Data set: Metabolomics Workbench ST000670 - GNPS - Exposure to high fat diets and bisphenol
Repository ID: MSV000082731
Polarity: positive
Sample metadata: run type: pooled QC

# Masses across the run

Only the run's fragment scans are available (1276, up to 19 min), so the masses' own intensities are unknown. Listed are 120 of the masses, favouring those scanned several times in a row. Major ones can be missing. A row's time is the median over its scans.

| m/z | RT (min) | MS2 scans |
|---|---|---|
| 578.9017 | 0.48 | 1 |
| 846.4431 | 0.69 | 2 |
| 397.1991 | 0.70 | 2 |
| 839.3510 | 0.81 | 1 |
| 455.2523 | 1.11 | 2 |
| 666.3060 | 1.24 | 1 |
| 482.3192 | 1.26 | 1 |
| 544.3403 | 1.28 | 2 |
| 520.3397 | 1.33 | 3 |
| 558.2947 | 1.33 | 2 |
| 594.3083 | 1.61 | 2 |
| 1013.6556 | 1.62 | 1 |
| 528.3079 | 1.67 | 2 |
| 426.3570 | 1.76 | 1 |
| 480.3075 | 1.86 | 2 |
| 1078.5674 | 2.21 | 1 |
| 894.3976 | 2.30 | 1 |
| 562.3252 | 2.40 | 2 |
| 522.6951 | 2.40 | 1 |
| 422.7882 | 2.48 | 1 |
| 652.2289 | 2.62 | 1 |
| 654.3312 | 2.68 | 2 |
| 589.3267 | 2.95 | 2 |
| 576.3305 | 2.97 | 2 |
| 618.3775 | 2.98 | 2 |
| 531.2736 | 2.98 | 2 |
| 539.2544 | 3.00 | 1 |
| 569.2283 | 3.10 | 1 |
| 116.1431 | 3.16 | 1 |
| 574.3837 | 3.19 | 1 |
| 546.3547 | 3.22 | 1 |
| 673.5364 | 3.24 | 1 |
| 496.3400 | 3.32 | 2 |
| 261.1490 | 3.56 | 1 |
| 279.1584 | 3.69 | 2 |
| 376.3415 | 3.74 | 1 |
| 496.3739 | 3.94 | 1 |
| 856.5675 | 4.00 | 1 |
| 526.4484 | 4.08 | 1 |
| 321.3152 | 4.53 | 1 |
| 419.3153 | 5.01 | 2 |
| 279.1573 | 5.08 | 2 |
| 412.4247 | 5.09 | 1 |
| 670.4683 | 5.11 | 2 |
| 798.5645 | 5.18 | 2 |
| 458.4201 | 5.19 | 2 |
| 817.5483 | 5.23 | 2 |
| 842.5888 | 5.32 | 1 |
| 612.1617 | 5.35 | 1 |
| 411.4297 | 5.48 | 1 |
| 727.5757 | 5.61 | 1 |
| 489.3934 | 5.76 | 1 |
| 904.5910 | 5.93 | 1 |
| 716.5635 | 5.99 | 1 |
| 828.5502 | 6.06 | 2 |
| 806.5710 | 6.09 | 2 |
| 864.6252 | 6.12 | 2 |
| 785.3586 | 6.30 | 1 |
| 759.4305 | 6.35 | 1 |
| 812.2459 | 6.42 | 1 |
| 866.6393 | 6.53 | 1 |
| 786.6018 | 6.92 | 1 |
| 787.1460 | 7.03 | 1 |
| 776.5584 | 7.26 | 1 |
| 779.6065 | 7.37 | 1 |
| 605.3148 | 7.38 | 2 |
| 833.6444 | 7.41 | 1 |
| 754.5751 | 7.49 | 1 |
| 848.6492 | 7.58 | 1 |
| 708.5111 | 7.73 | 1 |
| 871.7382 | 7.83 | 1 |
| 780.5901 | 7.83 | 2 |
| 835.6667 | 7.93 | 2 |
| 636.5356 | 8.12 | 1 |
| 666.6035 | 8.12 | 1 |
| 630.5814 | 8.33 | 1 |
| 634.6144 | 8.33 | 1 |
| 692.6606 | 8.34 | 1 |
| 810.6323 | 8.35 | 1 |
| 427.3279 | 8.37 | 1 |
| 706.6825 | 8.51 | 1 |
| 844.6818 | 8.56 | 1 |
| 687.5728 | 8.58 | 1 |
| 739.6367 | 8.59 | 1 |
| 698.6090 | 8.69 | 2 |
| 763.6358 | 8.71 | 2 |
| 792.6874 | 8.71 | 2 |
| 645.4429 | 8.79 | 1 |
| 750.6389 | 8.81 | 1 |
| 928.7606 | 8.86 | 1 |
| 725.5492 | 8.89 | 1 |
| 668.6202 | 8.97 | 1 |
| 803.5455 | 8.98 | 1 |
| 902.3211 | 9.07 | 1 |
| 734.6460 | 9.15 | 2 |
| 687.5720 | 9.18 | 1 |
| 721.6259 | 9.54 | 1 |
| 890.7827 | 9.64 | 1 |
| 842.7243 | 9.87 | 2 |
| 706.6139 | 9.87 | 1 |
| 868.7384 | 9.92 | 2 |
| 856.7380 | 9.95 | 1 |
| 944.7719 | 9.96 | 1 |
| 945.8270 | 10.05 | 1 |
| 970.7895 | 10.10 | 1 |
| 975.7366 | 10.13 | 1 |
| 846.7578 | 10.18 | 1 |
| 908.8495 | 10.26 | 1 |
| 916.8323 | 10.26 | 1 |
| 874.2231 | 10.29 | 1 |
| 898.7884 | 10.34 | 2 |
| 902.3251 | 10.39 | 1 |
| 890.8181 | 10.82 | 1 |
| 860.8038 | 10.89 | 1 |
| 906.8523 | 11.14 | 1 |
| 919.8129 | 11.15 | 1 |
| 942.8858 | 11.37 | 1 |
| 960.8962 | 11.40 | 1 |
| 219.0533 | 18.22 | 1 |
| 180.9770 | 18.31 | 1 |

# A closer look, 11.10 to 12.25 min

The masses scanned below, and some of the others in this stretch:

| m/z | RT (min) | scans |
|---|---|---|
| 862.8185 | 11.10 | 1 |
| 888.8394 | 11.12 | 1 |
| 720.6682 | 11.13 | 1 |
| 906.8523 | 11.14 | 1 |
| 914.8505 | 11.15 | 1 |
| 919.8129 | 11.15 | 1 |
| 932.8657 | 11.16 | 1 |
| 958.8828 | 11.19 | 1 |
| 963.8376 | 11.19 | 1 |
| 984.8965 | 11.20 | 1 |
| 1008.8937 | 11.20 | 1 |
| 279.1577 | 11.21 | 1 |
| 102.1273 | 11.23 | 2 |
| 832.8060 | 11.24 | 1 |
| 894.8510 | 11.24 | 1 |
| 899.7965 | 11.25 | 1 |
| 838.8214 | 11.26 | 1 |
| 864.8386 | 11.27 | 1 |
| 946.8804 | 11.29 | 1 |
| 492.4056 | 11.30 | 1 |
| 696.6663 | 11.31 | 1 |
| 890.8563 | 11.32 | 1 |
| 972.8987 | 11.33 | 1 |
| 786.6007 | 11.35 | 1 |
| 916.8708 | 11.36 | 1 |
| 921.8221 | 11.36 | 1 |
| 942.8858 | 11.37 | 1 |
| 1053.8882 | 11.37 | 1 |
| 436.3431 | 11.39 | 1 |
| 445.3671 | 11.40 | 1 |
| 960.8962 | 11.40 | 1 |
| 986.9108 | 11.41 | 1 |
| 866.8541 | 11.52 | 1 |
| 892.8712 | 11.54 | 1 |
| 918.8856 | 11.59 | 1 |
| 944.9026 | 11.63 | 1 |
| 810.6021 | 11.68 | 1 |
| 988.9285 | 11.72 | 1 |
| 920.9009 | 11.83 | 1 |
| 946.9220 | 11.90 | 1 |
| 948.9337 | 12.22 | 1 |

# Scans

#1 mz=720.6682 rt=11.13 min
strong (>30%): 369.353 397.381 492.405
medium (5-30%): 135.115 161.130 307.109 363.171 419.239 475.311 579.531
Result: Lipid: CE 22:3 (C49H82O2, [M+NH4]+).
Annotated peaks: 369.353 C27H45+ | 397.381 C29H49+

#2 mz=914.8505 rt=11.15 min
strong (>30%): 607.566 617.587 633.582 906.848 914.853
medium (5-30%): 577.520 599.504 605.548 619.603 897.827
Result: Ion formula probably C59H112NO5+.
Annotated peaks: 577.520 C37H69O4+ | 605.548 C39H73O4+ | 607.566 C39H75O4+ | 617.587 C41H77O3+ | 619.603 C41H79O3+ | 633.582 C41H77O4+ | 897.827 C59H109O5+ (NH3 lost) | 914.853 C59H112NO5+ (precursor)

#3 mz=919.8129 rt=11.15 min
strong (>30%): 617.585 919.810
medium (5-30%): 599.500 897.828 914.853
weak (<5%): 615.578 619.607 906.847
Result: Ion formula probably C59H108NaO5+.
Annotated peaks: 619.607 C41H79O3+ | 919.810 C59H108NaO5+ (precursor)

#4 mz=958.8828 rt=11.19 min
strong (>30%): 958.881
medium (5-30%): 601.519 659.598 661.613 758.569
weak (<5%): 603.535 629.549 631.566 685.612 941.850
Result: Level 3: TG 58:3 | C61H112O6 | [M+NH4]+.
Annotated peaks: 601.519 C39H69O4+ | 603.535 C39H71O4+ | 629.549 C41H73O4+ | 631.566 C41H75O4+ | 659.598 C43H79O4+ | 661.613 C43H81O4+ | 685.612 C45H81O4+ | 941.850 C61H113O6+ (NH3 lost) | 958.881 C61H116NO6+ (precursor)

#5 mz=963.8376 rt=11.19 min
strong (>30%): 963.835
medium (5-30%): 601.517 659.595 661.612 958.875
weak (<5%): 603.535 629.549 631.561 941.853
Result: Comes out with scan 4, and together they fit one molecule, C61H112O6, as [M+NH4]+ there and [M+Na]+ here. So this ion is probably C61H112NaO6+.
Annotated peaks: 631.561 C39H76NaO4+ | 963.835 C61H112NaO6+ (precursor)

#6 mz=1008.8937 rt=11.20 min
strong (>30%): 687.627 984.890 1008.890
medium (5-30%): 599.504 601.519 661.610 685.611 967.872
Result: Ion formula probably C65H118NO6+. Estimated probability 0.82.
Annotated peaks: 599.504 C39H67O4+ | 601.519 C39H69O4+ | 661.610 C43H81O4+ | 685.611 C45H81O4+ | 687.627 C45H83O4+ | 967.872 C63H115O6+ (C2H3N lost) | 1008.890 C65H118NO6+ (precursor)

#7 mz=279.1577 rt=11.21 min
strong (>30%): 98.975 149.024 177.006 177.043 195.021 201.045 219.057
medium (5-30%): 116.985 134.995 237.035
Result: C16H23O4+; most likely C16H22O4 as [M+H]+. No structure assigned. Some main peaks are unassigned, so the spectrum may be mixed.

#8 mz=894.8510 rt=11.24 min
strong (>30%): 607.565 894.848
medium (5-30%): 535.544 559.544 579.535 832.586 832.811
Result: Ion formula C56H112NO6+; adduct and structure open. Estimated probability 1.00.
Annotated peaks: 535.544 C36H71O2+ | 579.535 C37H71O4+ | 607.565 C39H75O4+ | 832.811 C54H106NO4+ (C2H6O2 lost) | 894.848 C56H112NO6+ (precursor)

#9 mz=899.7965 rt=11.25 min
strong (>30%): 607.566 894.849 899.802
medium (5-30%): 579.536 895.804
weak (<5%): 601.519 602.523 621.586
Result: Ion formula probably C56H108NaO6+.

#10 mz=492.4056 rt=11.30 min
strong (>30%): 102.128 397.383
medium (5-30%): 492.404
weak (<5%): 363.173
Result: Ion formula probably C30H54NO4+. This scan alone may not settle the call. Estimated probability 0.69.
Annotated peaks: 102.128 C6H16N+ | 397.383 C29H49+ (CH5NO4 lost) | 492.404 C30H54NO4+ (precursor)

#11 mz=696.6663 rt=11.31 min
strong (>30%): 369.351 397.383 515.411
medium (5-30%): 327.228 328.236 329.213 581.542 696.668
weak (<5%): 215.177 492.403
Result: C47H86NO2+; most likely C47H82O2 as [M+NH4]+. No structure assigned. This scan alone may not settle the call. Estimated probability 0.89.
Possible structures for C47H82O2 [M+NH4]+ (probability): SE 29:1/18:1, CCCCCCC=CCCCCCCCCCC(=O)OC1CCC2(C)C(=CCC3C2CCC2(C)C(C(C)CCC(CC)C(C)C)CCC32)C1: 16% | CCCCCCCCCC=CCCCCCCCC(=O)OC1CCC2(C)C(=CCC3C2CCC2(C)C(C(C)CCC(C)C(C)C)CCC32)C1: 4% | none of these: 80%
Annotated peaks: 369.351 C27H45+ | 397.383 C29H49+ | 696.668 C47H86NO2+ (precursor)

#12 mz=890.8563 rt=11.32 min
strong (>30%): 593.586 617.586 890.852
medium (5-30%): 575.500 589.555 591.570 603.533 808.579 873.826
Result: Ion formula C57H112NO5+; adduct and structure open. Estimated probability 0.99.
Annotated peaks: 589.555 C39H73O3+ | 591.570 C39H75O3+ | 593.586 C39H77O3+ | 617.586 C41H77O3+ | 873.826 C57H109O5+ (NH3 lost) | 890.852 C57H112NO5+ (precursor)

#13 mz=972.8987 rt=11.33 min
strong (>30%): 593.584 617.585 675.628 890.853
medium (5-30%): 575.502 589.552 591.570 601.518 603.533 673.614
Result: Ion formula C62H118NO6+; adduct and structure open. Estimated probability 0.96.
Annotated peaks: 575.502 C37H67O4+ | 589.552 C39H73O3+ | 591.570 C39H75O3+ | 593.584 C39H77O3+ | 601.518 C39H69O4+ | 603.533 C39H71O4+ | 617.585 C41H77O3+ | 673.614 C44H81O4+ | 675.628 C44H83O4+ | 890.853 C57H112NO5+ (C5H6O lost)

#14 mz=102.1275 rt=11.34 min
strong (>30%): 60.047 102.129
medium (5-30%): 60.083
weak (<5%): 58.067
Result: Ion formula probably C6H16N+.

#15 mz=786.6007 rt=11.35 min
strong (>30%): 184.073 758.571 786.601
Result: Ion formula probably C44H85NO8P+. Estimated probability 0.89. Class: Glycerophospholipids.
Annotated peaks: 184.073 C5H15NO4P+ | 758.571 C42H81NO8P+ (C2H4 lost) | 786.601 C44H85NO8P+ (precursor)

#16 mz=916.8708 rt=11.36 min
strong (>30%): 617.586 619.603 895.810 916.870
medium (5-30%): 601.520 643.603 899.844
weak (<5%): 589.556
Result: Ion formula C59H114NO5+; adduct and structure open. Estimated probability 0.97.
Annotated peaks: 589.556 C39H73O3+ | 617.586 C41H77O3+ | 619.603 C41H79O3+ | 643.603 C43H79O3+ | 899.844 C59H111O5+ (NH3 lost) | 916.870 C59H114NO5+ (precursor)

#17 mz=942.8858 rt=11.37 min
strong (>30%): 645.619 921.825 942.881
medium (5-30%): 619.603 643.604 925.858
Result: Ion formula C61H116NO5+; adduct and structure open. Some main peaks are unassigned, so the spectrum may be mixed.

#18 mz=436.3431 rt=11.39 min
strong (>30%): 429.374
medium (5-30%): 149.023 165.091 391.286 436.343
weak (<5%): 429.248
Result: Ion formula probably C26H46NO4+. Some main peaks are unassigned, so the spectrum may be mixed.

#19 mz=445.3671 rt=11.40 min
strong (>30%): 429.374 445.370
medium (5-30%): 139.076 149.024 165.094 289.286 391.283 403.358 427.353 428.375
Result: Ion formula probably C29H49O3+.

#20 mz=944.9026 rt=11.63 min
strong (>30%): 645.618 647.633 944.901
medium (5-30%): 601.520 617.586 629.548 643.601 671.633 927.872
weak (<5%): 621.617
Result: Ion formula probably C61H118NO5+.
Annotated peaks: 617.586 C41H77O3+ | 621.617 C41H81O3+ | 643.601 C43H79O3+ | 645.618 C43H81O3+ | 647.633 C43H83O3+ | 671.633 C45H83O3+ | 927.872 C61H115O5+ (NH3 lost) | 944.901 C61H118NO5+ (precursor)

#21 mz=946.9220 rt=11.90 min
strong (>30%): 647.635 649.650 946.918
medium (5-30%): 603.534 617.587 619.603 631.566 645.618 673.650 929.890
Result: Ion formula probably C61H120NO5+.
Annotated peaks: 617.587 C41H77O3+ | 619.603 C41H79O3+ | 645.618 C43H81O3+ | 647.635 C43H83O3+ | 649.650 C43H85O3+ | 673.650 C45H85O3+ | 929.890 C61H117O5+ (NH3 lost) | 946.918 C61H120NO5+ (precursor)

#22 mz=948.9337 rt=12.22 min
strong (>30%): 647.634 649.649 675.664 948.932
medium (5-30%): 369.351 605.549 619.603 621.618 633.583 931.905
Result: Ion formula probably C61H122NO5+.
Annotated peaks: 369.351 C27H45+ | 619.603 C41H79O3+ | 621.618 C41H81O3+ | 647.634 C43H83O3+ | 649.649 C43H85O3+ | 675.664 C45H87O3+ | 931.905 C61H119O5+ (NH3 lost) | 948.932 C61H122NO5+ (precursor)

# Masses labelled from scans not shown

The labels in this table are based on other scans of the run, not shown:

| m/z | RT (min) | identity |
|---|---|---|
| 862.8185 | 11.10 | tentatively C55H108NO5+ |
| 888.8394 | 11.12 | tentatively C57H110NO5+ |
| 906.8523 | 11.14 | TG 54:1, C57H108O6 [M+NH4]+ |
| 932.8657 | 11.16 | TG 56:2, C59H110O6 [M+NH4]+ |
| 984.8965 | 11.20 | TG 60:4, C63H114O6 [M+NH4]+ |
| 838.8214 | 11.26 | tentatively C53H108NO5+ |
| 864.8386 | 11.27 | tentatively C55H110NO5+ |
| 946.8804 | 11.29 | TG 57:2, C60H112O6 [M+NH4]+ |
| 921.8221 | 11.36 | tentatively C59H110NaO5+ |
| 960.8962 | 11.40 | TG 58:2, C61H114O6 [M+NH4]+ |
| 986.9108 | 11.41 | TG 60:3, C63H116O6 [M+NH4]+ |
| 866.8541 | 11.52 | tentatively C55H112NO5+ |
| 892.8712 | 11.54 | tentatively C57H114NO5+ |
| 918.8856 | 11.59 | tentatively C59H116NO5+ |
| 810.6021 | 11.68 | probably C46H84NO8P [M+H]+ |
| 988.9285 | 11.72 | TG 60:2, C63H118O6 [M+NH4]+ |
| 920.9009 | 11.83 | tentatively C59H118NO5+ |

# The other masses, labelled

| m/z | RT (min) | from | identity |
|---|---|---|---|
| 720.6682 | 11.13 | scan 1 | CE 22:3, C49H82O2 [M+NH4]+ |
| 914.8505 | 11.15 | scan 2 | tentatively C59H112NO5+ |
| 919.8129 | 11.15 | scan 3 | tentatively C59H108NaO5+ |
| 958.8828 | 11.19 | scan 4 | TG 58:3, C61H112O6 [M+NH4]+ |
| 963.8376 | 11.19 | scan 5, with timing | probably [M+Na]+ of the molecule that gives 958.8828 (TG 58:3) |
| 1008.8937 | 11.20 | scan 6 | tentatively C65H118NO6+ |
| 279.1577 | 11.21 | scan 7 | probably C16H22O4 [M+H]+ (the spectrum may be mixed) |
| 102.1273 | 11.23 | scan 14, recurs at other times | tentatively C6H16N+ (perhaps background, or a peak's tail) |
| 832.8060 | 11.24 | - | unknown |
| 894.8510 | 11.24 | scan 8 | C56H112NO6+ |
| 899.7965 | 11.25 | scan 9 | tentatively C56H108NaO6+ |
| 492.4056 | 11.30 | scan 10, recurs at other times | tentatively C30H54NO4+ (perhaps background, or a peak's tail) |
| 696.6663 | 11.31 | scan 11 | probably C47H82O2 [M+NH4]+ |
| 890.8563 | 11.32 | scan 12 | C57H112NO5+ |
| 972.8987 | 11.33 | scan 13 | C62H118NO6+ |
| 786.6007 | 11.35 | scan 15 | tentatively C44H85NO8P+ |
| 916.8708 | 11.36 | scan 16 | C59H114NO5+ |
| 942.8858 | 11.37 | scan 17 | probably C61H116NO5+ (the spectrum may be mixed) |
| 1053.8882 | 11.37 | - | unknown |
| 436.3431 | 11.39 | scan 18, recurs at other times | tentatively C26H46NO4+ (the spectrum may be mixed) (perhaps background, or a peak's tail) |
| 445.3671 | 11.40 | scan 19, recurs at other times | tentatively C29H49O3+ (perhaps background, or a peak's tail) |
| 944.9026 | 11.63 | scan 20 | tentatively C61H118NO5+ |
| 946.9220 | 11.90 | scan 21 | tentatively C61H120NO5+ |
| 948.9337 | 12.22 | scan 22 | tentatively C61H122NO5+ |

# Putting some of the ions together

- At 11.19 min, 2 masses probably come from one molecule, TG 58:3 (C61H112O6): 958.8828 [M+NH4]+ and 963.8376 [M+Na]+.